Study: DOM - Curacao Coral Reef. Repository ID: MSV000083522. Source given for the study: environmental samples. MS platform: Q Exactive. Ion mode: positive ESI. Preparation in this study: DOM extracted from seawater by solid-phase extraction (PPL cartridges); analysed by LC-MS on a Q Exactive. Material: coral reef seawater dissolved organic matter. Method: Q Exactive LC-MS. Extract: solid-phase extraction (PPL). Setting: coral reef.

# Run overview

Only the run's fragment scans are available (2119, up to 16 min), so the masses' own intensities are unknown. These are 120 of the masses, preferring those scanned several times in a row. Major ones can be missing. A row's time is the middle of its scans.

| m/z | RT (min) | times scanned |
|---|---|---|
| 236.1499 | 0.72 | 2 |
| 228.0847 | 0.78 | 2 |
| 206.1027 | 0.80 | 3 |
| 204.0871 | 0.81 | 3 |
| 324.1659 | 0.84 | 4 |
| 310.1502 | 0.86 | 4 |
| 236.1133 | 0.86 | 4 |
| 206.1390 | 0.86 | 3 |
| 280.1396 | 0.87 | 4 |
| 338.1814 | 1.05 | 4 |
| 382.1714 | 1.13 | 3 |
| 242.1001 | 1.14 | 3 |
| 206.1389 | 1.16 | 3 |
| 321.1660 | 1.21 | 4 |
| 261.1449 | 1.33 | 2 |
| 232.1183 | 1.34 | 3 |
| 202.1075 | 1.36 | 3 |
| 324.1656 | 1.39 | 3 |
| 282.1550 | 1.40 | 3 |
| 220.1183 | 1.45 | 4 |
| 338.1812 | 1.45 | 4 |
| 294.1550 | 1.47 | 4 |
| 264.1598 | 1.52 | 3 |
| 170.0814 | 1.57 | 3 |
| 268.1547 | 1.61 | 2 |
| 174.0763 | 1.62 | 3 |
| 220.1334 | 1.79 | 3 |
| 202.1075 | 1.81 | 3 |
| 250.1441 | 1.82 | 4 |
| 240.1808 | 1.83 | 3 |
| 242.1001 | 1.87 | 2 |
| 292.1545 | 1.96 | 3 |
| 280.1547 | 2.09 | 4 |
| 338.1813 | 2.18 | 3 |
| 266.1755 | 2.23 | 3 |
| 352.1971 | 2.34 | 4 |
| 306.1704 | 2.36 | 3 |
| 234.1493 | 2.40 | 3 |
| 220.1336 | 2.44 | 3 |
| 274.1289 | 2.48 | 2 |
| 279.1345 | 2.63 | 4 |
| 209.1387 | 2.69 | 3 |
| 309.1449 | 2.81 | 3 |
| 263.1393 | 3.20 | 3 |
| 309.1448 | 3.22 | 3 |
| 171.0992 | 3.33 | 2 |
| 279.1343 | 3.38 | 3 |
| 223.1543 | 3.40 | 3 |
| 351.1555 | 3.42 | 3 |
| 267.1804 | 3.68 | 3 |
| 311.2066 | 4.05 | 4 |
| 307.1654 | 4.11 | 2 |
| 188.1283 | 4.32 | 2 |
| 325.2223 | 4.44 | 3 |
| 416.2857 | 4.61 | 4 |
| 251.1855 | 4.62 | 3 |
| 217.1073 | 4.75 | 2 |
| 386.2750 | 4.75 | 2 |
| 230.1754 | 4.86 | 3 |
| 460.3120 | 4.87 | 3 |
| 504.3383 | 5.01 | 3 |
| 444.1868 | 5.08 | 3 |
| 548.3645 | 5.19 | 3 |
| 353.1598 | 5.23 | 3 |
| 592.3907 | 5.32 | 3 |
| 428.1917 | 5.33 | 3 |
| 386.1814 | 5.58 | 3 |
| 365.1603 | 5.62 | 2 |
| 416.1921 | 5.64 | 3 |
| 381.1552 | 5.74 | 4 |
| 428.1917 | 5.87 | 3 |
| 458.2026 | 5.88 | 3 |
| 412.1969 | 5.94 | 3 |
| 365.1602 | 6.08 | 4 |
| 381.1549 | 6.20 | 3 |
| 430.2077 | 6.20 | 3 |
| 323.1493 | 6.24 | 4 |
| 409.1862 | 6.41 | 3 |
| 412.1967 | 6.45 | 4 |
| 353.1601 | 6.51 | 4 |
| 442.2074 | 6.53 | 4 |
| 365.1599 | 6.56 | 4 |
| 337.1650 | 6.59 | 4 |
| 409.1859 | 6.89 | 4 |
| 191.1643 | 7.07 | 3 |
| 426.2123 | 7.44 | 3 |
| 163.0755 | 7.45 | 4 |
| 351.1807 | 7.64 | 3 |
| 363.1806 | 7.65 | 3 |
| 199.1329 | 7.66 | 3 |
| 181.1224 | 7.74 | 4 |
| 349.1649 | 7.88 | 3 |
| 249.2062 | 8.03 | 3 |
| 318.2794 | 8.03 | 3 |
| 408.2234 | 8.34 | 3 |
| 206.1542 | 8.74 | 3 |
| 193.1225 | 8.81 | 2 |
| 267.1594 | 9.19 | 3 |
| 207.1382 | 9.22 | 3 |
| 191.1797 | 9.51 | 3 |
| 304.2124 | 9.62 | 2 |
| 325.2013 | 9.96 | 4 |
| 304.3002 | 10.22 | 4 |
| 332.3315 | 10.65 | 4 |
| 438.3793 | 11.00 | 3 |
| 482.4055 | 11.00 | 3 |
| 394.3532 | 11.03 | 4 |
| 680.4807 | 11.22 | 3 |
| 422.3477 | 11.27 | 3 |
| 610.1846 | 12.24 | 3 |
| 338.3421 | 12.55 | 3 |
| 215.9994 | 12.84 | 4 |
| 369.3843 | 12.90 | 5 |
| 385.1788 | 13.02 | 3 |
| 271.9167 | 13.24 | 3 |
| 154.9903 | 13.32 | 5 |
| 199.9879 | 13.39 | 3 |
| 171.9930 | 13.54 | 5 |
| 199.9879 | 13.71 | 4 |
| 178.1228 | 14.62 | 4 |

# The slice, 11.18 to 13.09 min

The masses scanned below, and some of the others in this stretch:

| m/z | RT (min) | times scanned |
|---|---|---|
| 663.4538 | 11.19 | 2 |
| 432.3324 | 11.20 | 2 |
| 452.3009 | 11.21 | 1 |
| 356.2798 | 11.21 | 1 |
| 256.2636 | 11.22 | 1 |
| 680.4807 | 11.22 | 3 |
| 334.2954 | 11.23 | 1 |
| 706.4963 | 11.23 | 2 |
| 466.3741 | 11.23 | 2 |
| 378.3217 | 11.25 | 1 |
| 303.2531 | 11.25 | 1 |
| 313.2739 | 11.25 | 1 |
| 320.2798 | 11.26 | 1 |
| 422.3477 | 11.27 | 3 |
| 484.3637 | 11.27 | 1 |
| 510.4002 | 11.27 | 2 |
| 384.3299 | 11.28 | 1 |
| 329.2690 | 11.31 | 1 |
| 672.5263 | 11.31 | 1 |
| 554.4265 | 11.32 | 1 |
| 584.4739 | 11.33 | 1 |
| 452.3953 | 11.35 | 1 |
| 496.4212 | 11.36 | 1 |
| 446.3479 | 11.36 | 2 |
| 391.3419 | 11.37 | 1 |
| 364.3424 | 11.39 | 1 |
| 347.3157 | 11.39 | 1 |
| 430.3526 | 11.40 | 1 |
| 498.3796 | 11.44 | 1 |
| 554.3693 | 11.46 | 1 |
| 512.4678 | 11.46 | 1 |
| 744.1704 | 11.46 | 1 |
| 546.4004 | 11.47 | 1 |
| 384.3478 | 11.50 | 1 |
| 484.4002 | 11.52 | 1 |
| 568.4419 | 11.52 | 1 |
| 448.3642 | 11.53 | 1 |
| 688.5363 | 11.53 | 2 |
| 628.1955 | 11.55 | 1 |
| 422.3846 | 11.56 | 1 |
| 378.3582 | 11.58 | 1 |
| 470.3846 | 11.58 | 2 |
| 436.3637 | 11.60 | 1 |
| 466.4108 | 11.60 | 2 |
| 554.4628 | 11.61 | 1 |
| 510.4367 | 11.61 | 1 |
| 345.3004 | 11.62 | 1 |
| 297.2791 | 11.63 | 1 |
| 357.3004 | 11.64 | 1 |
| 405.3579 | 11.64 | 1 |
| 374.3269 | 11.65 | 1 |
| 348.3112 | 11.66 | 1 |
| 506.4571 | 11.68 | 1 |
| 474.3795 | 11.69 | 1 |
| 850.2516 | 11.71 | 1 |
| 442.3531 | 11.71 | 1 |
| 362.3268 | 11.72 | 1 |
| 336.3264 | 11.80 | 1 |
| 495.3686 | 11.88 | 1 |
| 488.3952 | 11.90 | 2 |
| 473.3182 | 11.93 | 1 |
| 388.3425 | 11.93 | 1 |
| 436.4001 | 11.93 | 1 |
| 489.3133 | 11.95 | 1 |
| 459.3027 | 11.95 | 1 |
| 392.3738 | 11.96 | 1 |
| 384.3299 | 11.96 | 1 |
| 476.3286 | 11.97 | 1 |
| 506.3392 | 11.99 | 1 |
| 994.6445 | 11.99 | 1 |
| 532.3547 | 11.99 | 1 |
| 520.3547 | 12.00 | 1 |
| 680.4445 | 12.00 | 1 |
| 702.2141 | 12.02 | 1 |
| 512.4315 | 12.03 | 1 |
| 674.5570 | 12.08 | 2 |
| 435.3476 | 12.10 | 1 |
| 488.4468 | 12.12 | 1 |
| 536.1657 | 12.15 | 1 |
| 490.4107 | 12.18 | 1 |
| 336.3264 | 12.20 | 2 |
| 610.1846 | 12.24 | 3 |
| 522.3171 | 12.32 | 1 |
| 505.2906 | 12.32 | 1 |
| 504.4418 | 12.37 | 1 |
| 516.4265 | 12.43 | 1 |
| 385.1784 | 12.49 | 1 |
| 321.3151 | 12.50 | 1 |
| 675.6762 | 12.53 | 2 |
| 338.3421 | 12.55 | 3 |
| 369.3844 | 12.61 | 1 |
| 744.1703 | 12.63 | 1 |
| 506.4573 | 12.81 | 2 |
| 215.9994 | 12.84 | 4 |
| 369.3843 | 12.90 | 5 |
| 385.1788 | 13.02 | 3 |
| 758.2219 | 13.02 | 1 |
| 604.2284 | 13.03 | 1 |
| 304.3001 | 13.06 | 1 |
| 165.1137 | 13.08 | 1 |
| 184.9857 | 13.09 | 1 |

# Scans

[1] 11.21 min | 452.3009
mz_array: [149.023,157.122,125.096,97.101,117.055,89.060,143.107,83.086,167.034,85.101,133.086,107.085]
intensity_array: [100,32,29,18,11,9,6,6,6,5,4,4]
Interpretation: Likely formula C25H38O6 ([M+NH4]+, ion C25H42NO6+). Estimated probability 0.85.
Fragment ions: 83.086 = C6H11+ | 85.101 = C6H13+ | 97.101 = C7H13+ | 117.055 = C5H9O3+ | 125.096 = C8H13O+ | 143.107 = C8H15O2+ | 149.023 = C8H5O3+ | 157.122 = C9H17O2+ | 167.034 = C8H7O4+

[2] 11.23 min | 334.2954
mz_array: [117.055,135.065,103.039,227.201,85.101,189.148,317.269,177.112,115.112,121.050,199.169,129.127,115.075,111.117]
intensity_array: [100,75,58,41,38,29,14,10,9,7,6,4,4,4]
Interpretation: Likely formula C18H36O4 ([M+NH4]+, ion C18H40NO4+). Estimated probability 0.92.
Fragment ions: 85.101 = C6H13+ | 103.039 = C4H7O3+ | 115.112 = C7H15O+ | 117.055 = C5H9O3+ | 121.050 = C4H9O4+ | 135.065 = C5H11O4+ | 189.148 = C10H21O3+ | 317.269 = C18H37O4+ loss of NH3

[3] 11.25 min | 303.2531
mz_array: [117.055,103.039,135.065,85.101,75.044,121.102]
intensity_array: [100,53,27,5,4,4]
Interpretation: Likely formula C17H34O4 ([M+H]+, ion C17H35O4+). Estimated probability 0.98.
Fragment ions: 75.044 = C3H7O2+ | 85.101 = C6H13+ | 103.039 = C4H7O3+ | 117.055 = C5H9O3+ | 135.065 = C5H11O4+

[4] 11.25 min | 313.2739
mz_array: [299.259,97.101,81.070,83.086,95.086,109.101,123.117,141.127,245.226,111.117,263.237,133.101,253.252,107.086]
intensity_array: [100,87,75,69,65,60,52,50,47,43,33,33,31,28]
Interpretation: Ion formula C19H37O3+; adduct and structure open. Estimated probability 0.99. Likely class: Fatty Acyls.
Fragment ions: 81.070 = C6H9+ | 83.086 = C6H11+ | 95.086 = C7H11+ | 97.101 = C7H13+ | 107.086 = C8H11+ | 109.101 = C8H13+ | 111.117 = C8H15+ | 123.117 = C9H15+ | 133.101 = C10H13+ | 141.127 = C9H17O+ | 245.226 = C18H29+ | 253.252 = C17H33O+ loss of C2H4O2 | 263.237 = C18H31O+ | 299.259 = C18H35O3+ loss of CH2

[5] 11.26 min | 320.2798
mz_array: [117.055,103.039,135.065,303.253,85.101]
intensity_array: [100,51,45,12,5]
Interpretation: Comes out with scan 3, and the two masses fit one molecule, C17H34O4, as [M+H]+ there and [M+NH4]+ here. [M+NH4]+ of C17H34O4; a weak lead is methyl 2-(2-dodecoxyethoxy)acetate, CCCCCCCCCCCCOCCOCC(=O)OC or something close to it. Estimated probability 0.50.
Chance of each structure for C17H34O4 [M+NH4]+: methyl 2-(2-dodecoxyethoxy)acetate, CCCCCCCCCCCCOCCOCC(=O)OC (42%) | none of these (58%)
Fragment ions: 85.101 = C6H13+ | 103.039 = C4H7O3+ | 117.055 = C5H9O3+ | 135.065 = C5H11O4+ | 303.253 = C17H35O4+ loss of NH3

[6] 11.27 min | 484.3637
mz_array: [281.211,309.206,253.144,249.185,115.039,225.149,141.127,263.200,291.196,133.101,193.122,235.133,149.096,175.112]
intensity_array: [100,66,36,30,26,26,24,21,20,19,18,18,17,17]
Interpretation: Likely formula C27H46O6 ([M+NH4]+, ion C27H50NO6+). Estimated probability 0.96.
Fragment ions: 115.039 = C5H7O3+ | 133.101 = C10H13+ | 141.127 = C9H17O+ | 149.096 = C10H13O+ | 175.112 = C12H15O+ | 193.122 = C12H17O2+ | 225.149 = C13H21O3+ | 235.133 = C14H19O3+ | 249.185 = C16H25O2+ | 253.144 = C14H21O4+ | 263.200 = C17H27O2+ | 281.211 = C17H29O3+ | 309.206 = C18H29O4+

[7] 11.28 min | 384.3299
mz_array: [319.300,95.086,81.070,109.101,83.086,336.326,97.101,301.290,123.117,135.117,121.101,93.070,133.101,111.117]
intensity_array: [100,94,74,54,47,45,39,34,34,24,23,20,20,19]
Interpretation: Likely formula C23H45NOS ([M+H]+, ion C23H46NOS+). Estimated probability 0.85.
Fragment ions: 81.070 = C6H9+ | 83.086 = C6H11+ | 93.070 = C7H9+ | 95.086 = C7H11+ | 97.101 = C7H13+ | 109.101 = C8H13+ | 111.117 = C8H15+ | 121.101 = C9H13+ | 123.117 = C9H15+ | 133.101 = C10H13+ | 135.117 = C10H15+ | 301.290 = C22H37+ | 319.300 = C22H39O+ | 336.326 = C22H42NO+ loss of CH4S

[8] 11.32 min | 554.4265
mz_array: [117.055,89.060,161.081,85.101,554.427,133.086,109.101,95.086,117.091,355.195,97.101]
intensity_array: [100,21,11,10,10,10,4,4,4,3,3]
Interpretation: [M+NH4]+ of C28H56O9; a weak lead is CCCCCCCCCCCCCOCCOCCOCCOCCOCCOCCOCC(=O)OC or something close to it. Estimated probability 0.63.
Fragment ions: 85.101 = C6H13+ | 89.060 = C4H9O2+ | 95.086 = C7H11+ | 109.101 = C8H13+ | 117.055 = C5H9O3+ | 117.091 = C6H13O2+ | 133.086 = C6H13O3+ | 161.081 = C7H13O4+ | 554.427 = C28H60NO9+ (precursor)

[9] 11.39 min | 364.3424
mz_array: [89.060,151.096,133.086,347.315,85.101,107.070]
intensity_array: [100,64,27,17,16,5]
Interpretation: [M+NH4]+ of C20H42O4; a weak lead is 2-[2-(2-tetradecoxyethoxy)ethoxy]ethanol, CCCCCCCCCCCCCCOCCOCCOCCO or something close to it. Estimated probability 0.61.
Fragment ions: 85.101 = C6H13+ | 107.070 = C4H11O3+ | 151.096 = C6H15O4+ | 347.315 = C20H43O4+ loss of NH3

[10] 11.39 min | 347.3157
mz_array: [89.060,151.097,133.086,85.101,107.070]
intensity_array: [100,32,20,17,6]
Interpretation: Elutes with scan 9, and together they fit one molecule, C20H42O4, as [M+NH4]+ there and [M+H]+ here. The ion is then C20H43O4+.
Fragment ions: 85.101 = C6H13+ | 107.070 = C4H11O3+ | 151.097 = C6H15O4+

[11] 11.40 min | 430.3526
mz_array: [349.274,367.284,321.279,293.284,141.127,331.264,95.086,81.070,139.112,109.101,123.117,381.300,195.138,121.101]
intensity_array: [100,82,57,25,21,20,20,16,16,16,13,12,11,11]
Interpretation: Likely formula C24H44O5 ([M+NH4]+, ion C24H48NO5+). Estimated probability 0.97.
Chance of each structure for C24H44O5 [M+NH4]+: CCCCCCCCCCCCCCCCC1(OC)C=CC(CC(=O)OC)OO1 (17%) | none of these (83%)
Fragment ions: 81.070 = C6H9+ | 95.086 = C7H11+ | 109.101 = C8H13+ | 121.101 = C9H13+ | 123.117 = C9H15+ | 139.112 = C9H15O+ | 141.127 = C9H17O+ | 195.138 = C12H19O2+ | 293.284 = C20H37O+ | 321.279 = C21H37O2+ | 331.264 = C22H35O2+ | 349.274 = C22H37O3+ | 367.284 = C22H39O4+ | 381.300 = C23H41O4+

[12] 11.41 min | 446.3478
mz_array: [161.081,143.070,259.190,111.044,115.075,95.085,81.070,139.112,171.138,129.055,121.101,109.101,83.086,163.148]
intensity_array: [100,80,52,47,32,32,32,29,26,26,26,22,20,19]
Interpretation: Likely formula C24H44O6 ([M+NH4]+, ion C24H48NO6+). Estimated probability 0.96. Likely class: Fatty Acyls.
Fragment ions: 81.070 = C6H9+ | 83.086 = C6H11+ | 95.085 = C7H11+ | 109.101 = C8H13+ | 111.044 = C6H7O2+ | 115.075 = C6H11O2+ | 121.101 = C9H13+ | 129.055 = C6H9O3+ | 139.112 = C9H15O+ | 143.070 = C7H11O3+ | 161.081 = C7H13O4+ | 163.148 = C12H19+ | 171.138 = C10H19O2+ | 259.190 = C14H27O4+

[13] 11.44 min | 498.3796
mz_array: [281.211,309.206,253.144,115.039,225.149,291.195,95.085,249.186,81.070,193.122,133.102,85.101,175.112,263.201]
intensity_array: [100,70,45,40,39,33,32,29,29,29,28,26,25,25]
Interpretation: Likely formula C28H48O6 ([M+NH4]+, ion C28H52NO6+). Estimated probability 0.95.
Fragment ions: 81.070 = C6H9+ | 85.101 = C6H13+ | 95.085 = C7H11+ | 115.039 = C5H7O3+ | 133.102 = C10H13+ | 175.112 = C12H15O+ | 193.122 = C12H17O2+ | 225.149 = C13H21O3+ | 249.186 = C16H25O2+ | 253.144 = C14H21O4+ | 263.201 = C17H27O2+ | 281.211 = C17H29O3+ | 309.206 = C18H29O4+

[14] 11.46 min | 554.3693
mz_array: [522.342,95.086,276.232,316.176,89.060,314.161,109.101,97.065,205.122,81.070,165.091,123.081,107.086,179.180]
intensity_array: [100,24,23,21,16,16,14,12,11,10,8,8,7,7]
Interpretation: Likely formula C30H51NO8 ([M+H]+, ion C30H52NO8+). Estimated probability 0.89.
Fragment ions: 81.070 = C6H9+ | 95.086 = C7H11+ | 97.065 = C6H9O+ | 107.086 = C8H11+ | 109.101 = C8H13+ | 123.081 = C8H11O+ | 165.091 = C10H13O2+ | 179.180 = C13H23+ | 205.122 = C13H17O2+ | 276.232 = C18H30NO+ | 316.176 = C15H26NO6+ | 522.342 = C29H48NO7+ loss of CH4O

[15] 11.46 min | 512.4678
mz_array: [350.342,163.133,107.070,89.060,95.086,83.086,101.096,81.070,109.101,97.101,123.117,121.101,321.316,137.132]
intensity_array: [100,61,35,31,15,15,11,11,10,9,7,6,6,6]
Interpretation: Ion formula probably C31H62NO4+. Estimated probability 0.82.
Fragment ions: 81.070 = C6H9+ | 83.086 = C6H11+ | 95.086 = C7H11+ | 97.101 = C7H13+ | 101.096 = C6H13O+ | 107.070 = C4H11O3+ | 109.101 = C8H13+ | 121.101 = C9H13+ | 123.117 = C9H15+ | 137.132 = C10H17+ | 163.133 = C8H19O3+ | 321.316 = C22H41O+ | 350.342 = C23H44NO+

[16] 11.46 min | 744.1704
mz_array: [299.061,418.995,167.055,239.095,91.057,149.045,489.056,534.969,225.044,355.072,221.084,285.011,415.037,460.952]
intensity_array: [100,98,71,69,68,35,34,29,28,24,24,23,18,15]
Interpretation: Small ions: 149.045 C5H9O5+. Formula: undetermined. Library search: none.

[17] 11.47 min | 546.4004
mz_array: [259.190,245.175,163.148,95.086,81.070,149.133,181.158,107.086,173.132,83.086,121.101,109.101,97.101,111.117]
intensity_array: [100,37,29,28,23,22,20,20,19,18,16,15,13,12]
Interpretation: Ion formula probably C29H56NO8+. Estimated probability 0.81.
Fragment ions: 81.070 = C6H9+ | 83.086 = C6H11+ | 95.086 = C7H11+ | 97.101 = C7H13+ | 107.086 = C8H11+ | 109.101 = C8H13+ | 111.117 = C8H15+ | 121.101 = C9H13+ | 149.133 = C11H17+ | 163.148 = C12H19+ | 173.132 = C13H17+ | 181.158 = C12H21O+ | 245.175 = C13H25O4+ | 259.190 = C14H27O4+

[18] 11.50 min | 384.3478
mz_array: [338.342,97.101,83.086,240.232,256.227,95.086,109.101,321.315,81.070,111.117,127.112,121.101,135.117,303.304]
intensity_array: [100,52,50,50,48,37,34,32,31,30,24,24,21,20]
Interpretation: Likely formula C23H45NO3 ([M+H]+, ion C23H46NO3+). Estimated probability 0.94.
Chance of each structure for C23H45NO3 [M+H]+: 23-amino-23-oxotricosanoic acid, NC(=O)CCCCCCCCCCCCCCCCCCCCCC(=O)O (14%) | none of these (86%)
Fragment ions: 81.070 = C6H9+ | 83.086 = C6H11+ | 95.086 = C7H11+ | 97.101 = C7H13+ | 109.101 = C8H13+ | 111.117 = C8H15+ | 121.101 = C9H13+ | 127.112 = C8H15O+ | 135.117 = C10H15+ | 240.232 = C15H30NO+ | 256.227 = C15H30NO2+ | 303.304 = C22H39+ | 321.315 = C22H41O+ loss of CH5NO2 | 338.342 = C22H44NO+ loss of CH2O2

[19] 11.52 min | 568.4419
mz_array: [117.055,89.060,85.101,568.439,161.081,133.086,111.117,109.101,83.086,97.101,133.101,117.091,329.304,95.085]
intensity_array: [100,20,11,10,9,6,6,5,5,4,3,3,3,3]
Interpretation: Likely formula C29H58O9 ([M+NH4]+, ion C29H62NO9+). Estimated probability 0.96. Likely class: Carboxylic acids and derivatives.
Chance of each structure for C29H58O9 [M+NH4]+: CCCCCCCCCCCCCCOCCOCCOCCOCCOCCOCCOCC(=O)OC (in silico) (21%) | none of these (79%)
Fragment ions: 83.086 = C6H11+ | 85.101 = C6H13+ | 89.060 = C4H9O2+ | 97.101 = C7H13+ | 109.101 = C8H13+ | 111.117 = C8H15+ | 117.055 = C5H9O3+ | 133.086 = C6H13O3+ | 161.081 = C7H13O4+ | 568.439 = C29H62NO9+ (precursor)

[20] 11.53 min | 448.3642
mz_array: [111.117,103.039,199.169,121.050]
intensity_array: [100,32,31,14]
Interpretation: Ion formula probably C24H50NO6+. Estimated probability 0.63.
Fragment ions: 103.039 = C4H7O3+ | 111.117 = C8H15+ | 121.050 = C4H9O4+ | 199.169 = C12H23O2+

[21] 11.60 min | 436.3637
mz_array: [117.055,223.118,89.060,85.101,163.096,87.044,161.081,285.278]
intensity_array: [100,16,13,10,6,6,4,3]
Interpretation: Likely formula C23H46O6 ([M+NH4]+, ion C23H50NO6+). Estimated probability 0.99.
Chance of each structure for C23H46O6 [M+NH4]+: CCCCCCCCCCCCCCOCCOCCOCCOCC(=O)OC (in silico) (20%) | none of these (80%)
Fragment ions: 85.101 = C6H13+ | 87.044 = C4H7O2+ | 117.055 = C5H9O3+ | 163.096 = C7H15O4+ | 223.118 = C9H19O6+

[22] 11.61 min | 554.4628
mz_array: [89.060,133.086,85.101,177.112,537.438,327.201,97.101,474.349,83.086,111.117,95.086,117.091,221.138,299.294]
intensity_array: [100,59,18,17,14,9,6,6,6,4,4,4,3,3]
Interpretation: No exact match. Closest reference: Polidocanol, CCCCCCCCCCCCOCCOCCOCCOCCOCCOCCOCCOCCOCCO ([M+NH4]+ 600.4681), shifted by -46.0055 (-CH2O2). (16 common, 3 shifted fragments) Likely C29H60O8, observed as [M+NH4]+. Treat the relationship as a lead only.
Fragment ions: 83.086 = C6H11+ | 85.101 = C6H13+ | 97.101 = C7H13+ | 111.117 = C8H15+ | 117.091 = C6H13O2+ | 327.201 = C14H31O8+ | 537.438 = C29H61O8+ loss of NH3

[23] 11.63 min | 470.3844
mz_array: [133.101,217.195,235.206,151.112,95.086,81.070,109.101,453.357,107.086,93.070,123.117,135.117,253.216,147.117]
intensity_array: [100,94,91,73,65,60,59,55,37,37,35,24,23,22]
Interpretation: Likely formula C27H48O5 ([M+NH4]+, ion C27H52NO5+). Estimated probability 0.99.
Fragment ions: 81.070 = C6H9+ | 93.070 = C7H9+ | 95.086 = C7H11+ | 107.086 = C8H11+ | 109.101 = C8H13+ | 123.117 = C9H15+ | 133.101 = C10H13+ | 135.117 = C10H15+ | 147.117 = C11H15+ | 151.112 = C10H15O+ | 217.195 = C16H25+ | 235.206 = C16H27O+ | 253.216 = C16H29O2+ | 453.357 = C27H49O5+ loss of NH3

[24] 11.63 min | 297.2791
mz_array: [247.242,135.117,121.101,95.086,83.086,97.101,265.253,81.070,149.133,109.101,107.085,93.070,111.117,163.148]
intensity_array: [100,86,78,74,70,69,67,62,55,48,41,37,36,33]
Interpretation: Ion formula C19H37O2+; adduct and structure open. Estimated probability 1.00. Likely class: Fatty Acyls.
Fragment ions: 81.070 = C6H9+ | 83.086 = C6H11+ | 93.070 = C7H9+ | 95.086 = C7H11+ | 97.101 = C7H13+ | 107.085 = C8H11+ | 109.101 = C8H13+ | 111.117 = C8H15+ | 121.101 = C9H13+ | 135.117 = C10H15+ | 149.133 = C11H17+ | 163.148 = C12H19+ | 247.242 = C18H31+ | 265.253 = C18H33O+ loss of CH4O

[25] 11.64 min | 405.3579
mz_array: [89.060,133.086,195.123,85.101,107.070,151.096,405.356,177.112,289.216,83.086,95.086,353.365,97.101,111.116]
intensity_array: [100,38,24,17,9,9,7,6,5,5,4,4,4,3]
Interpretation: [M+H]+ of C23H48O5; a weak lead is 2-[2-[2-(2-pentadecoxyethoxy)ethoxy]ethoxy]ethanol, CCCCCCCCCCCCCCCOCCOCCOCCOCCO or something close to it. Estimated probability 0.70. Likely class: Organooxygen compounds.
Fragment ions: 83.086 = C6H11+ | 85.101 = C6H13+ | 95.086 = C7H11+ | 107.070 = C4H11O3+ | 151.096 = C6H15O4+ | 195.123 = C8H19O5+ | 405.356 = C23H49O5+ (precursor)

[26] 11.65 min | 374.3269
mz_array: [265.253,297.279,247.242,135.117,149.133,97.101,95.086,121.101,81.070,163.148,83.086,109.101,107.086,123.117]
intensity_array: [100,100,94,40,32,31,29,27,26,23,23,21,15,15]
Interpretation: Likely formula C21H40O4 ([M+NH4]+, ion C21H44NO4+). Estimated probability 1.00. Likely class: Fatty Acyls.
Fragment ions: 81.070 = C6H9+ | 83.086 = C6H11+ | 95.086 = C7H11+ | 97.101 = C7H13+ | 107.086 = C8H11+ | 109.101 = C8H13+ | 121.101 = C9H13+ | 123.117 = C9H15+ | 135.117 = C10H15+ | 149.133 = C11H17+ | 163.148 = C12H19+ | 247.242 = C18H31+ | 265.253 = C18H33O+ | 297.279 = C19H37O2+ loss of C2H7NO2

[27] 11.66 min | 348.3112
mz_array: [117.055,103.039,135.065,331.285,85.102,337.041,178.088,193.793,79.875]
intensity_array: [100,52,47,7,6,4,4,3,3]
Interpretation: Likely formula C19H38O4 ([M+NH4]+, ion C19H42NO4+). Estimated probability 0.98.
Fragment ions: 85.102 = C6H13+ | 103.039 = C4H7O3+ | 117.055 = C5H9O3+ | 135.065 = C5H11O4+ | 331.285 = C19H39O4+ loss of NH3

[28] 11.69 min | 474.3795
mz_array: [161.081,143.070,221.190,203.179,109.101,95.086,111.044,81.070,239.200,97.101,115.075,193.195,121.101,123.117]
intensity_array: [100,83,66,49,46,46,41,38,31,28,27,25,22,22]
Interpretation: Ion formula C26H52NO6+; adduct and structure open. Estimated probability 0.99.
Fragment ions: 81.070 = C6H9+ | 95.086 = C7H11+ | 97.101 = C7H13+ | 109.101 = C8H13+ | 111.044 = C6H7O2+ | 115.075 = C6H11O2+ | 121.101 = C9H13+ | 123.117 = C9H15+ | 143.070 = C7H11O3+ | 161.081 = C7H13O4+ | 193.195 = C14H25+ | 203.179 = C15H23+ | 221.190 = C15H25O+ | 239.200 = C15H27O2+

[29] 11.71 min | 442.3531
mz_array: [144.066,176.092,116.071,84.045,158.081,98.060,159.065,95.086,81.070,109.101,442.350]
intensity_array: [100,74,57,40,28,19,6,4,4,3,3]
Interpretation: Likely formula C25H47NO5 ([M+H]+, ion C25H48NO5+). Estimated probability 1.00. Likely class: Carboxylic acids and derivatives.
Chance of each structure for C25H47NO5 [M+H]+: dimethyl (2S)-2-(octadecanoylamino)pentanedioate, CCCCCCCCCCCCCCCCCC(=O)NC(CCC(=O)OC)C(=O)OC (46%) | none of these (54%)
Fragment ions: 84.045 = C4H6NO+ | 95.086 = C7H11+ | 98.060 = C5H8NO+ | 116.071 = C5H10NO2+ | 144.066 = C6H10NO3+ | 158.081 = C7H12NO3+ | 159.065 = C7H11O4+ | 176.092 = C7H14NO4+ | 442.350 = C25H48NO5+ (precursor)

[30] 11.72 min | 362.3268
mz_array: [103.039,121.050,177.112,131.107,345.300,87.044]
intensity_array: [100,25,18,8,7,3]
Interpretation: Likely formula C20H40O4 ([M+NH4]+, ion C20H44NO4+). Estimated probability 0.97.
Chance of each structure for C20H40O4 [M+NH4]+: CCCCCCCCCCCCOC(=O)COCCOCCCC (in silico) (11%) | none of these (89%)
Fragment ions: 103.039 = C4H7O3+ | 121.050 = C4H9O4+ | 131.107 = C7H15O2+ | 345.300 = C20H41O4+ loss of NH3

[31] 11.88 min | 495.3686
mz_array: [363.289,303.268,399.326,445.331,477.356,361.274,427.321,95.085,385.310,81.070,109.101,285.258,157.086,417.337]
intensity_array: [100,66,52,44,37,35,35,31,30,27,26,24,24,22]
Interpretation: Likely formula C29H50O6 ([M+H]+, ion C29H51O6+). Estimated probability 0.95.
Fragment ions: 81.070 = C6H9+ | 95.085 = C7H11+ | 109.101 = C8H13+ | 157.086 = C8H13O3+ | 285.258 = C21H33+ | 303.268 = C21H35O+ | 361.274 = C23H37O3+ | 363.289 = C23H39O3+ | 385.310 = C26H41O2+ | 399.326 = C27H43O2+ | 417.337 = C27H45O3+ loss of C2H6O3 | 427.321 = C28H43O3+ | 445.331 = C28H45O4+ | 477.356 = C29H49O5+ loss of H2O

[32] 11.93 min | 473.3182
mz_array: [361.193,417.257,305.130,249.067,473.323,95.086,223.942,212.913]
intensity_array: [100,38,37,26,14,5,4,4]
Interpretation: Likely formula C29H45O3P ([M+H]+, ion C29H46O3P+). Estimated probability 0.92. Likely class: Benzene and substituted derivatives.
Chance of each structure for C29H45O3P [M+H]+: CC(C)(C)c1ccc(OP(C)(=O)Oc2ccc(C(C)(C)C)cc2C(C)(C)C)c(C(C)(C)C)c1 (25%) | bis(2,4-ditert-butylphenyl) methyl phosphite, COP(Oc1ccc(C(C)(C)C)cc1C(C)(C)C)Oc1ccc(C(C)(C)C)cc1C(C)(C)C (14%) | Cc1cc(C(C)(C)C)c(OP(O)Oc2ccc(C(C)(C)C)cc2C(C)(C)C)c(C(C)(C)C)c1 (11%) | none of these (50%)
Fragment ions: 95.086 = C7H11+ | 249.067 = C13H14O3P+ | 305.130 = C17H22O3P+ | 361.193 = C21H30O3P+ | 417.257 = C25H38O3P+ loss of C4H8 | 473.323 = C29H46O3P+ (precursor)

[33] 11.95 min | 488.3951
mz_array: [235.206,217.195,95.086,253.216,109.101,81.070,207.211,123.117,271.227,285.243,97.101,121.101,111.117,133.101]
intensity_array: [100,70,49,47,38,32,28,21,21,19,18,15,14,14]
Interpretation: Likely formula C27H50O6 ([M+NH4]+, ion C27H54NO6+). Estimated probability 0.95.
Fragment ions: 81.070 = C6H9+ | 95.086 = C7H11+ | 97.101 = C7H13+ | 109.101 = C8H13+ | 111.117 = C8H15+ | 121.101 = C9H13+ | 123.117 = C9H15+ | 133.101 = C10H13+ | 207.211 = C15H27+ | 217.195 = C16H25+ | 235.206 = C16H27O+ | 253.216 = C16H29O2+ | 271.227 = C16H31O3+ | 285.243 = C17H33O3+

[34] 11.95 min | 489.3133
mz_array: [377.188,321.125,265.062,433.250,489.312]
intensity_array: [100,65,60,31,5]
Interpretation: Likely formula C29H45O4P ([M+H]+, ion C29H46O4P+). Estimated probability 0.95. Likely class: Organic phosphoric acids and derivatives.
Fragment ions: 265.062 = C13H14O4P+ | 321.125 = C17H22O4P+ | 377.188 = C21H30O4P+ | 433.250 = C25H38O4P+ loss of C4H8 | 489.312 = C29H46O4P+ (precursor)

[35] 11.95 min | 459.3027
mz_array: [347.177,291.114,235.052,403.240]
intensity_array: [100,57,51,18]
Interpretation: Likely formula C28H43O3P ([M+H]+, ion C28H44O3P+). Estimated probability 0.90. Likely class: Benzene and substituted derivatives.
Chance of each structure for C28H43O3P [M+H]+: bis(2,4-ditert-butylphenyl) hydrogen phosphite, CC(C)(C)c1ccc(OP(O)Oc2ccc(C(C)(C)C)cc2C(C)(C)C)c(C(C)(C)C)c1 (49%) | bis(3,5-ditert-butylphenyl) hydrogen phosphite, CC(C)(C)c1cc(OP(O)Oc2cc(C(C)(C)C)cc(C(C)(C)C)c2)cc(C(C)(C)C)c1 (3%) | bis(3,4-ditert-butylphenyl) hydrogen phosphite, CC(C)(C)c1ccc(OP(O)Oc2ccc(C(C)(C)C)c(C(C)(C)C)c2)cc1C(C)(C)C (3%) | none of these (45%)
Fragment ions: 235.052 = C12H12O3P+ | 291.114 = C16H20O3P+ | 347.177 = C20H28O3P+ | 403.240 = C24H36O3P+ loss of C4H8

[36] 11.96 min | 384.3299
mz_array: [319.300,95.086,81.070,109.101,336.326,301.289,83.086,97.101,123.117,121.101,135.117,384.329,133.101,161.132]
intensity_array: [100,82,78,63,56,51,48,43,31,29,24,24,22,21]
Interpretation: Likely formula C23H45NOS ([M+H]+, ion C23H46NOS+). Estimated probability 0.85.
Fragment ions: 81.070 = C6H9+ | 83.086 = C6H11+ | 95.086 = C7H11+ | 97.101 = C7H13+ | 109.101 = C8H13+ | 121.101 = C9H13+ | 123.117 = C9H15+ | 133.101 = C10H13+ | 135.117 = C10H15+ | 161.132 = C12H17+ | 301.289 = C22H37+ | 319.300 = C22H39O+ | 336.326 = C22H42NO+ loss of CH4S | 384.329 = C23H46NOS+ (precursor)

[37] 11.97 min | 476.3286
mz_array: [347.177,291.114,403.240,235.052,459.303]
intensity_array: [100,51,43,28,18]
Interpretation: Comes out with scan 35, and together they fit one molecule, C28H43O3P, as [M+H]+ there and [M+NH4]+ here. Tentatively bis(2,4-ditert-butylphenyl) hydrogen phosphite, CC(C)(C)c1ccc(OP(O)Oc2ccc(C(C)(C)C)cc2C(C)(C)C)c(C(C)(C)C)c1 (C28H43O3P, [M+NH4]+). Estimated probability 0.57. Likely class: Benzene and substituted derivatives.
Chance of each structure for C28H43O3P [M+NH4]+: bis(2,4-ditert-butylphenyl) hydrogen phosphite, CC(C)(C)c1ccc(OP(O)Oc2ccc(C(C)(C)C)cc2C(C)(C)C)c(C(C)(C)C)c1 (57%) | none of these (43%)
Fragment ions: 235.052 = C12H12O3P+ | 291.114 = C16H20O3P+ | 347.177 = C20H28O3P+ | 403.240 = C24H36O3P+ loss of C4H11N | 459.303 = C28H44O3P+ loss of NH3

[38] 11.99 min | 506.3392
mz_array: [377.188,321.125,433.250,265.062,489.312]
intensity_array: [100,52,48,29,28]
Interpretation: Appears at about the same time as scan 34, and together they fit one molecule, C29H45O4P, as [M+H]+ there and [M+NH4]+ here. Tentatively bis(2,4-ditert-butylphenyl) methyl phosphate, COP(=O)(Oc1ccc(C(C)(C)C)cc1C(C)(C)C)Oc1ccc(C(C)(C)C)cc1C(C)(C)C (C29H45O4P, [M+NH4]+). Estimated probability 0.64.
Chance of each structure for C29H45O4P [M+NH4]+: bis(2,4-ditert-butylphenyl) methyl phosphate, COP(=O)(Oc1ccc(C(C)(C)C)cc1C(C)(C)C)Oc1ccc(C(C)(C)C)cc1C(C)(C)C (64%) | none of these (36%)
Fragment ions: 265.062 = C13H14O4P+ | 321.125 = C17H22O4P+ | 377.188 = C21H30O4P+ | 433.250 = C25H38O4P+ loss of C4H11N | 489.312 = C29H46O4P+ loss of NH3

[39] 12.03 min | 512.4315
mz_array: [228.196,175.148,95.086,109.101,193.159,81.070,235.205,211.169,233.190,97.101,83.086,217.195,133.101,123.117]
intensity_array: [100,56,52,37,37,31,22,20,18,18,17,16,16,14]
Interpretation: Ion formula probably C30H58NO5+. Estimated probability 0.88.
Fragment ions: 81.070 = C6H9+ | 83.086 = C6H11+ | 95.086 = C7H11+ | 97.101 = C7H13+ | 109.101 = C8H13+ | 123.117 = C9H15+ | 133.101 = C10H13+ | 175.148 = C13H19+ | 193.159 = C13H21O+ | 211.169 = C13H23O2+ | 217.195 = C16H25+ | 228.196 = C13H26NO2+ | 233.190 = C16H25O+ | 235.205 = C16H27O+

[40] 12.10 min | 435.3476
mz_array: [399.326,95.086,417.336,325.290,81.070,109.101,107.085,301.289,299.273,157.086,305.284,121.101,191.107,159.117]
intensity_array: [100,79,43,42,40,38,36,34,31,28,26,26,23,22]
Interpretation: Ion formula C27H47O4+; adduct and structure open. Estimated probability 1.00.
Fragment ions: 81.070 = C6H9+ | 95.086 = C7H11+ | 107.085 = C8H11+ | 109.101 = C8H13+ | 121.101 = C9H13+ | 157.086 = C8H13O3+ | 159.117 = C12H15+ | 191.107 = C12H15O2+ | 299.273 = C22H35+ | 301.289 = C22H37+ | 305.284 = C21H37O+ | 325.290 = C24H37+ | 399.326 = C27H43O2+ loss of 2 H2O | 417.336 = C27H45O3+ loss of H2O

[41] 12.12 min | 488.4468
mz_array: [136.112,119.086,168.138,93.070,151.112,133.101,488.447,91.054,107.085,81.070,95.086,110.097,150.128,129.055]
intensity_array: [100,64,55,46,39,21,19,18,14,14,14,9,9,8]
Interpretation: Ion formula probably C32H58NO2+. Estimated probability 0.69.
Fragment ions: 81.070 = C6H9+ | 91.054 = C7H7+ | 93.070 = C7H9+ | 95.086 = C7H11+ | 107.085 = C8H11+ | 110.097 = C7H12N+ | 119.086 = C9H11+ | 133.101 = C10H13+ | 136.112 = C9H14N+ | 150.128 = C10H16N+ | 151.112 = C10H15O+ | 168.138 = C10H18NO+ | 488.447 = C32H58NO2+ (precursor)

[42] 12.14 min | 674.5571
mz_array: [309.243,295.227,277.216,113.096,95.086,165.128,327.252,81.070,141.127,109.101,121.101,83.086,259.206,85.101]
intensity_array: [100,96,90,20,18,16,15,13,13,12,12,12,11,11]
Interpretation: Ion formula C38H76NO8+; adduct and structure open. Estimated probability 0.97.
Fragment ions: 81.070 = C6H9+ | 83.086 = C6H11+ | 85.101 = C6H13+ | 95.086 = C7H11+ | 109.101 = C8H13+ | 113.096 = C7H13O+ | 121.101 = C9H13+ | 141.127 = C9H17O+ | 165.128 = C11H17O+ | 259.206 = C18H27O+ | 277.216 = C18H29O2+ | 295.227 = C18H31O3+ | 309.243 = C19H33O3+ | 327.252 = C19H35O4+

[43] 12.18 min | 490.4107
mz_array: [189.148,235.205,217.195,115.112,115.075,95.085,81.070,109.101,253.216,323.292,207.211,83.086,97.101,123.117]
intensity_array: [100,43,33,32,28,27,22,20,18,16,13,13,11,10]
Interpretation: Likely formula C27H52O6 ([M+NH4]+, ion C27H56NO6+). Estimated probability 0.98.
Fragment ions: 81.070 = C6H9+ | 83.086 = C6H11+ | 95.085 = C7H11+ | 97.101 = C7H13+ | 109.101 = C8H13+ | 115.075 = C6H11O2+ | 115.112 = C7H15O+ | 123.117 = C9H15+ | 189.148 = C10H21O3+ | 207.211 = C15H27+ | 217.195 = C16H25+ | 235.205 = C16H27O+ | 253.216 = C16H29O2+

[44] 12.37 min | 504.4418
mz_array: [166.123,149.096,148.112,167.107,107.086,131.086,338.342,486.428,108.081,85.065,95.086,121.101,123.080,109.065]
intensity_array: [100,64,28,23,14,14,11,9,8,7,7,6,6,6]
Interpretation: Ion formula C32H58NO3+; adduct and structure open. Estimated probability 0.98.
Fragment ions: 85.065 = C5H9O+ | 95.086 = C7H11+ | 107.086 = C8H11+ | 108.081 = C7H10N+ | 109.065 = C7H9O+ | 121.101 = C9H13+ | 123.080 = C8H11O+ | 131.086 = C10H11+ | 148.112 = C10H14N+ | 149.096 = C10H13O+ | 166.123 = C10H16NO+ | 167.107 = C10H15O2+ | 338.342 = C22H44NO+

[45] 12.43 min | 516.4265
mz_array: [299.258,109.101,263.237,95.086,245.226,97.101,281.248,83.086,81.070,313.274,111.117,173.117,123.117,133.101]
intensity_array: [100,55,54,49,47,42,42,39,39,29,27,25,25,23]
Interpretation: Likely formula C29H54O6 ([M+NH4]+, ion C29H58NO6+). Estimated probability 0.97.
Fragment ions: 81.070 = C6H9+ | 83.086 = C6H11+ | 95.086 = C7H11+ | 97.101 = C7H13+ | 109.101 = C8H13+ | 111.117 = C8H15+ | 123.117 = C9H15+ | 133.101 = C10H13+ | 173.117 = C9H17O3+ | 245.226 = C18H29+ | 263.237 = C18H31O+ | 281.248 = C18H33O2+ | 299.258 = C18H35O3+ | 313.274 = C19H37O3+

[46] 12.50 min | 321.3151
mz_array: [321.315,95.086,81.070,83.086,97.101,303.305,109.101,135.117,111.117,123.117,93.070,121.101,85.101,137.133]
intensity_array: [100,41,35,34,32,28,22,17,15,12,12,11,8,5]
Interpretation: Ion formula C22H41O+; adduct and structure open. Estimated probability 1.00. Likely class: Fatty Acyls. May be an in-source fragment.
Fragment ions: 81.070 = C6H9+ | 83.086 = C6H11+ | 85.101 = C6H13+ | 93.070 = C7H9+ | 95.086 = C7H11+ | 97.101 = C7H13+ | 109.101 = C8H13+ | 111.117 = C8H15+ | 121.101 = C9H13+ | 123.117 = C9H15+ | 135.117 = C10H15+ | 137.133 = C10H17+ | 303.305 = C22H39+ loss of H2O | 321.315 = C22H41O+ (precursor)

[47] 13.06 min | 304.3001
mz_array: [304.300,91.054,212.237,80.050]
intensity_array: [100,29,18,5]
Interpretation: Ion formula C21H38N+; adduct and structure open. Estimated probability 1.00. Likely class: Benzene and substituted derivatives.
Fragment ions: 80.050 = C5H6N+ | 91.054 = C7H7+ | 212.237 = C14H30N+ loss of C7H8 | 304.300 = C21H38N+ (precursor)

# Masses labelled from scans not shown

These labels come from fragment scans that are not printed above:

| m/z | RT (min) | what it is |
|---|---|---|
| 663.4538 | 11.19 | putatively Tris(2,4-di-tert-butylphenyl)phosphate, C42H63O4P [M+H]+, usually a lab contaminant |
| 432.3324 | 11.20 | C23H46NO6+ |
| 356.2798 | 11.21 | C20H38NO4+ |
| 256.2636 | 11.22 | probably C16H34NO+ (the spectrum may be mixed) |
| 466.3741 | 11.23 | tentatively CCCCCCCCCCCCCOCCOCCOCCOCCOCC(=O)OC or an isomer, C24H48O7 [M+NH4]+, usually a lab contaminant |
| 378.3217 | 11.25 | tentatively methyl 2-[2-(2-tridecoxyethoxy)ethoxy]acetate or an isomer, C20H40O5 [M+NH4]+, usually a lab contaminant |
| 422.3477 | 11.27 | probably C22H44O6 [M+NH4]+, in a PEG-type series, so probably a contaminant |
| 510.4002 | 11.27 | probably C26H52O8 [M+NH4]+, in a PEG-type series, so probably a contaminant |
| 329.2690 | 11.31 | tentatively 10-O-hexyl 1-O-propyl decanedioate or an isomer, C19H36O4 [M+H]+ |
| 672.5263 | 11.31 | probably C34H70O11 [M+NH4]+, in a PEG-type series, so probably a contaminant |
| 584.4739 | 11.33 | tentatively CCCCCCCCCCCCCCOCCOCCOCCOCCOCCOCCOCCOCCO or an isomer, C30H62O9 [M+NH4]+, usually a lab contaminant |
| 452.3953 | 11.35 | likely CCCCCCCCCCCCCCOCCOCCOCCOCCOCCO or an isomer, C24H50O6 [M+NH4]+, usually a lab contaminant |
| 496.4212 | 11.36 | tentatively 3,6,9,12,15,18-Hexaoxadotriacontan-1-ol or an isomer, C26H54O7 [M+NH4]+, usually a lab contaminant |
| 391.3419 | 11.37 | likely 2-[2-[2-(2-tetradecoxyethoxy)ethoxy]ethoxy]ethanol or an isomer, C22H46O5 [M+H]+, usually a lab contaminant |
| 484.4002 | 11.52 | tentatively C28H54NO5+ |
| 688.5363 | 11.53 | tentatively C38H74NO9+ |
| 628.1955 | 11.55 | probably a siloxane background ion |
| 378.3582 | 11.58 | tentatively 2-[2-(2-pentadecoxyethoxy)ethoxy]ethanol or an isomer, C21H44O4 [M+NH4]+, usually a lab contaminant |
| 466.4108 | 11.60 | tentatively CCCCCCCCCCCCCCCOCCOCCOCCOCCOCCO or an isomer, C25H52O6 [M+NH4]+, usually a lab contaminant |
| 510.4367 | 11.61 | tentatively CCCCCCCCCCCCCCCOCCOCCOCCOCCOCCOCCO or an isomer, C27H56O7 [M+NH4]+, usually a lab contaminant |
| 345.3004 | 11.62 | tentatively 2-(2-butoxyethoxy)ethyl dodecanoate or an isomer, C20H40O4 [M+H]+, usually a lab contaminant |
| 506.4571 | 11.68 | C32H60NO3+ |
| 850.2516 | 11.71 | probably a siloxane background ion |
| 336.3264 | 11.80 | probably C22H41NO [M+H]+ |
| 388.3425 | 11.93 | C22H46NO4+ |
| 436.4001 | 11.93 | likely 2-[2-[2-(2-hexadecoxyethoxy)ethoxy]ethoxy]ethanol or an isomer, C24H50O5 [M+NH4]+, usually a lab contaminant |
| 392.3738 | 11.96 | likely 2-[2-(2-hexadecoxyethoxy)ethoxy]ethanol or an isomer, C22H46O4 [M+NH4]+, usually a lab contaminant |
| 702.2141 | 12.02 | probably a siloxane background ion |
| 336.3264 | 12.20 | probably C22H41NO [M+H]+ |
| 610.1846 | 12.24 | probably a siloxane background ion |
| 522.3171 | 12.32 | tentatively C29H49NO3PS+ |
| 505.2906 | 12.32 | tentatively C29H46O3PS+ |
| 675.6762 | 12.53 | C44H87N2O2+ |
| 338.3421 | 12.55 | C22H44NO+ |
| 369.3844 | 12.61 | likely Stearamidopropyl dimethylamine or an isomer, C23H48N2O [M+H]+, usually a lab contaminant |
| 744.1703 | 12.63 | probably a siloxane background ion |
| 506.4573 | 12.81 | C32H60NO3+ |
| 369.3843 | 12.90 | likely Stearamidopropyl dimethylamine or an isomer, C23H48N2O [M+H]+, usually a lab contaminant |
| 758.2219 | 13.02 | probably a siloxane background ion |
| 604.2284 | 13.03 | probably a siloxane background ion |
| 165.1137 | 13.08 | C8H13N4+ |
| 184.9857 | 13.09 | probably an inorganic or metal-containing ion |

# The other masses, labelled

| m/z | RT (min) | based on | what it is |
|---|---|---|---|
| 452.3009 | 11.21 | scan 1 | probably C25H38O6 [M+NH4]+ |
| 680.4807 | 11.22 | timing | probably [M+NH4]+ of the molecule that gives 663.4538 (putatively Tris(2,4-di-tert-butylphenyl)phosphate), usually a lab contaminant |
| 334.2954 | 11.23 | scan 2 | probably C18H36O4 [M+NH4]+, in a PEG-type series, so probably a contaminant |
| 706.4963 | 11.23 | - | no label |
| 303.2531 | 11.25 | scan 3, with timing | probably [M+H]+ of the molecule that gives 320.2798 (tentatively methyl 2-(2-dodecoxyethoxy)acetate or an isomer), usually a lab contaminant |
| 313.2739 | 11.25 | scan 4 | C19H37O3+ |
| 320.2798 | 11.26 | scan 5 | tentatively methyl 2-(2-dodecoxyethoxy)acetate or an isomer, C17H34O4 [M+NH4]+, usually a lab contaminant |
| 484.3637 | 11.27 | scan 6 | probably C27H46O6 [M+NH4]+ |
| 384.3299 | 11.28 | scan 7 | probably C23H45NOS [M+H]+ |
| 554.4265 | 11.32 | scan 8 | tentatively CCCCCCCCCCCCCOCCOCCOCCOCCOCCOCCOCC(=O)OC or an isomer, C28H56O9 [M+NH4]+, usually a lab contaminant |
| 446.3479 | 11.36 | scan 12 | probably C24H44O6 [M+NH4]+ |
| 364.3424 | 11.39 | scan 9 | tentatively 2-[2-(2-tetradecoxyethoxy)ethoxy]ethanol or an isomer, C20H42O4 [M+NH4]+, usually a lab contaminant |
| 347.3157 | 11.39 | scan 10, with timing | probably [M+H]+ of the molecule that gives 364.3424 (tentatively 2-[2-(2-tetradecoxyethoxy)ethoxy]ethanol or an isomer), usually a lab contaminant |
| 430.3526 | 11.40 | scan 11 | probably C24H44O5 [M+NH4]+ |
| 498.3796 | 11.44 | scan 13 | probably C28H48O6 [M+NH4]+ |
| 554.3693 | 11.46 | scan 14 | probably C30H51NO8 [M+H]+ |
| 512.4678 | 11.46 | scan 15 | tentatively C31H62NO4+ |
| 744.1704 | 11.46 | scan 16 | no label |
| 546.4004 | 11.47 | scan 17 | tentatively C29H56NO8+ |
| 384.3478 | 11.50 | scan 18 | probably C23H45NO3 [M+H]+ |
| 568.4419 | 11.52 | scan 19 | probably C29H58O9 [M+NH4]+ |
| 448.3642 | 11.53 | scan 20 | tentatively C24H50NO6+ |
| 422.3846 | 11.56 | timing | probably [M+NH4]+ of the molecule that gives 405.3579 (C23H48O5), usually a lab contaminant |
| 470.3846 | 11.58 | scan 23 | probably C27H48O5 [M+NH4]+ |
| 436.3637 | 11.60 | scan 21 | probably C23H46O6 [M+NH4]+ |
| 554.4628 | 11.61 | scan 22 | probably C29H60O8 [M+NH4]+, in a PEG-type series, so probably a contaminant |
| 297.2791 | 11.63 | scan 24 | C19H37O2+ |
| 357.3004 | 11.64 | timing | probably [M+H]+ of the molecule that gives 374.3269 (C21H40O4) |
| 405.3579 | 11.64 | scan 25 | tentatively 2-[2-[2-(2-pentadecoxyethoxy)ethoxy]ethoxy]ethanol or an isomer, C23H48O5 [M+H]+, usually a lab contaminant |
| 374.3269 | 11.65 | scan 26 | probably C21H40O4 [M+NH4]+ |
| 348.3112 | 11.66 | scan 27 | probably C19H38O4 [M+NH4]+ |
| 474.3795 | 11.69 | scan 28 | C26H52NO6+ |
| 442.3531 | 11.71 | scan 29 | probably C25H47NO5 [M+H]+ |
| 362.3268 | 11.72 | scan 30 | probably C20H40O4 [M+NH4]+ |
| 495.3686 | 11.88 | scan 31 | probably C29H50O6 [M+H]+ |
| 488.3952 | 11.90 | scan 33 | probably C27H50O6 [M+NH4]+ |
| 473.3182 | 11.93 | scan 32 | probably C29H45O3P [M+H]+ |
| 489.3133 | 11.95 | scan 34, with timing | probably [M+H]+ of the molecule that gives 506.3392 (tentatively bis(2,4-ditert-butylphenyl) methyl phosphate), usually a lab contaminant |
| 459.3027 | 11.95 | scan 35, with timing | probably [M+H]+ of the molecule that gives 476.3286 (C28H43O3P), usually a lab contaminant |
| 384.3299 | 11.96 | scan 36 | probably C23H45NOS [M+H]+ |
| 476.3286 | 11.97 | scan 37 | tentatively bis(2,4-ditert-butylphenyl) hydrogen phosphite, C28H43O3P [M+NH4]+, usually a lab contaminant |
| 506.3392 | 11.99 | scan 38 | tentatively bis(2,4-ditert-butylphenyl) methyl phosphate, C29H45O4P [M+NH4]+, usually a lab contaminant |
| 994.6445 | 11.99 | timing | probably [2M+NH4]+ of the molecule that gives 506.3392 (tentatively bis(2,4-ditert-butylphenyl) methyl phosphate), usually a lab contaminant |
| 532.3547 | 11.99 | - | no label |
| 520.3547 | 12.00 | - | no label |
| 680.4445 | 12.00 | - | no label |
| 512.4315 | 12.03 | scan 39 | tentatively C30H58NO5+ |
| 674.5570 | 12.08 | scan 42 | C38H76NO8+ |
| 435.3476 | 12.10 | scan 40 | C27H47O4+ |
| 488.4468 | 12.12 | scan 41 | tentatively C32H58NO2+ |
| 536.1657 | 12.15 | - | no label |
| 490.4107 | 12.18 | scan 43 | probably C27H52O6 [M+NH4]+ |
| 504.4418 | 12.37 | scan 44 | C32H58NO3+ |
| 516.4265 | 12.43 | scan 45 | probably C29H54O6 [M+NH4]+ |
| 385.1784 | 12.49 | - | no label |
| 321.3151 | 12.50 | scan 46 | C22H41O+ |
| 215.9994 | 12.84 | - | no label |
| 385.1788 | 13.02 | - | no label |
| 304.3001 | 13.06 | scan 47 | C21H38N+ |

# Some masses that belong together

- At 11.19 min, 2 masses probably come from one molecule, putatively Tris(2,4-di-tert-butylphenyl)phosphate (C42H63O4P), usually a lab contaminant: 663.4538 [M+H]+ and 680.4807 [M+NH4]+.
- At 11.26 min, 2 masses probably come from one molecule, tentatively methyl 2-(2-dodecoxyethoxy)acetate or an isomer (C17H34O4), usually a lab contaminant: 320.2798 [M+NH4]+ and 303.2531 [M+H]+.
- At 11.39 min, 2 masses probably come from one molecule, tentatively 2-[2-(2-tetradecoxyethoxy)ethoxy]ethanol or an isomer (C20H42O4), usually a lab contaminant: 364.3424 [M+NH4]+ and 347.3157 [M+H]+.
- At 11.64 min, 2 masses probably come from one molecule, tentatively 2-[2-[2-(2-pentadecoxyethoxy)ethoxy]ethoxy]ethanol or an isomer (C23H48O5), usually a lab contaminant: 405.3579 [M+H]+ and 422.3846 [M+NH4]+.
- At 11.65 min, 2 masses probably come from one molecule, C21H40O4: 374.3269 [M+NH4]+ and 357.3004 [M+H]+.
- At 11.97 min, 2 masses probably come from one molecule, tentatively bis(2,4-ditert-butylphenyl) hydrogen phosphite (C28H43O3P), usually a lab contaminant: 476.3286 [M+NH4]+ and 459.3027 [M+H]+.
- At 11.99 min, 3 masses probably come from one molecule, tentatively bis(2,4-ditert-butylphenyl) methyl phosphate (C29H45O4P), usually a lab contaminant: 506.3392 [M+NH4]+, 489.3133 [M+H]+ and 994.6445 [2M+NH4]+.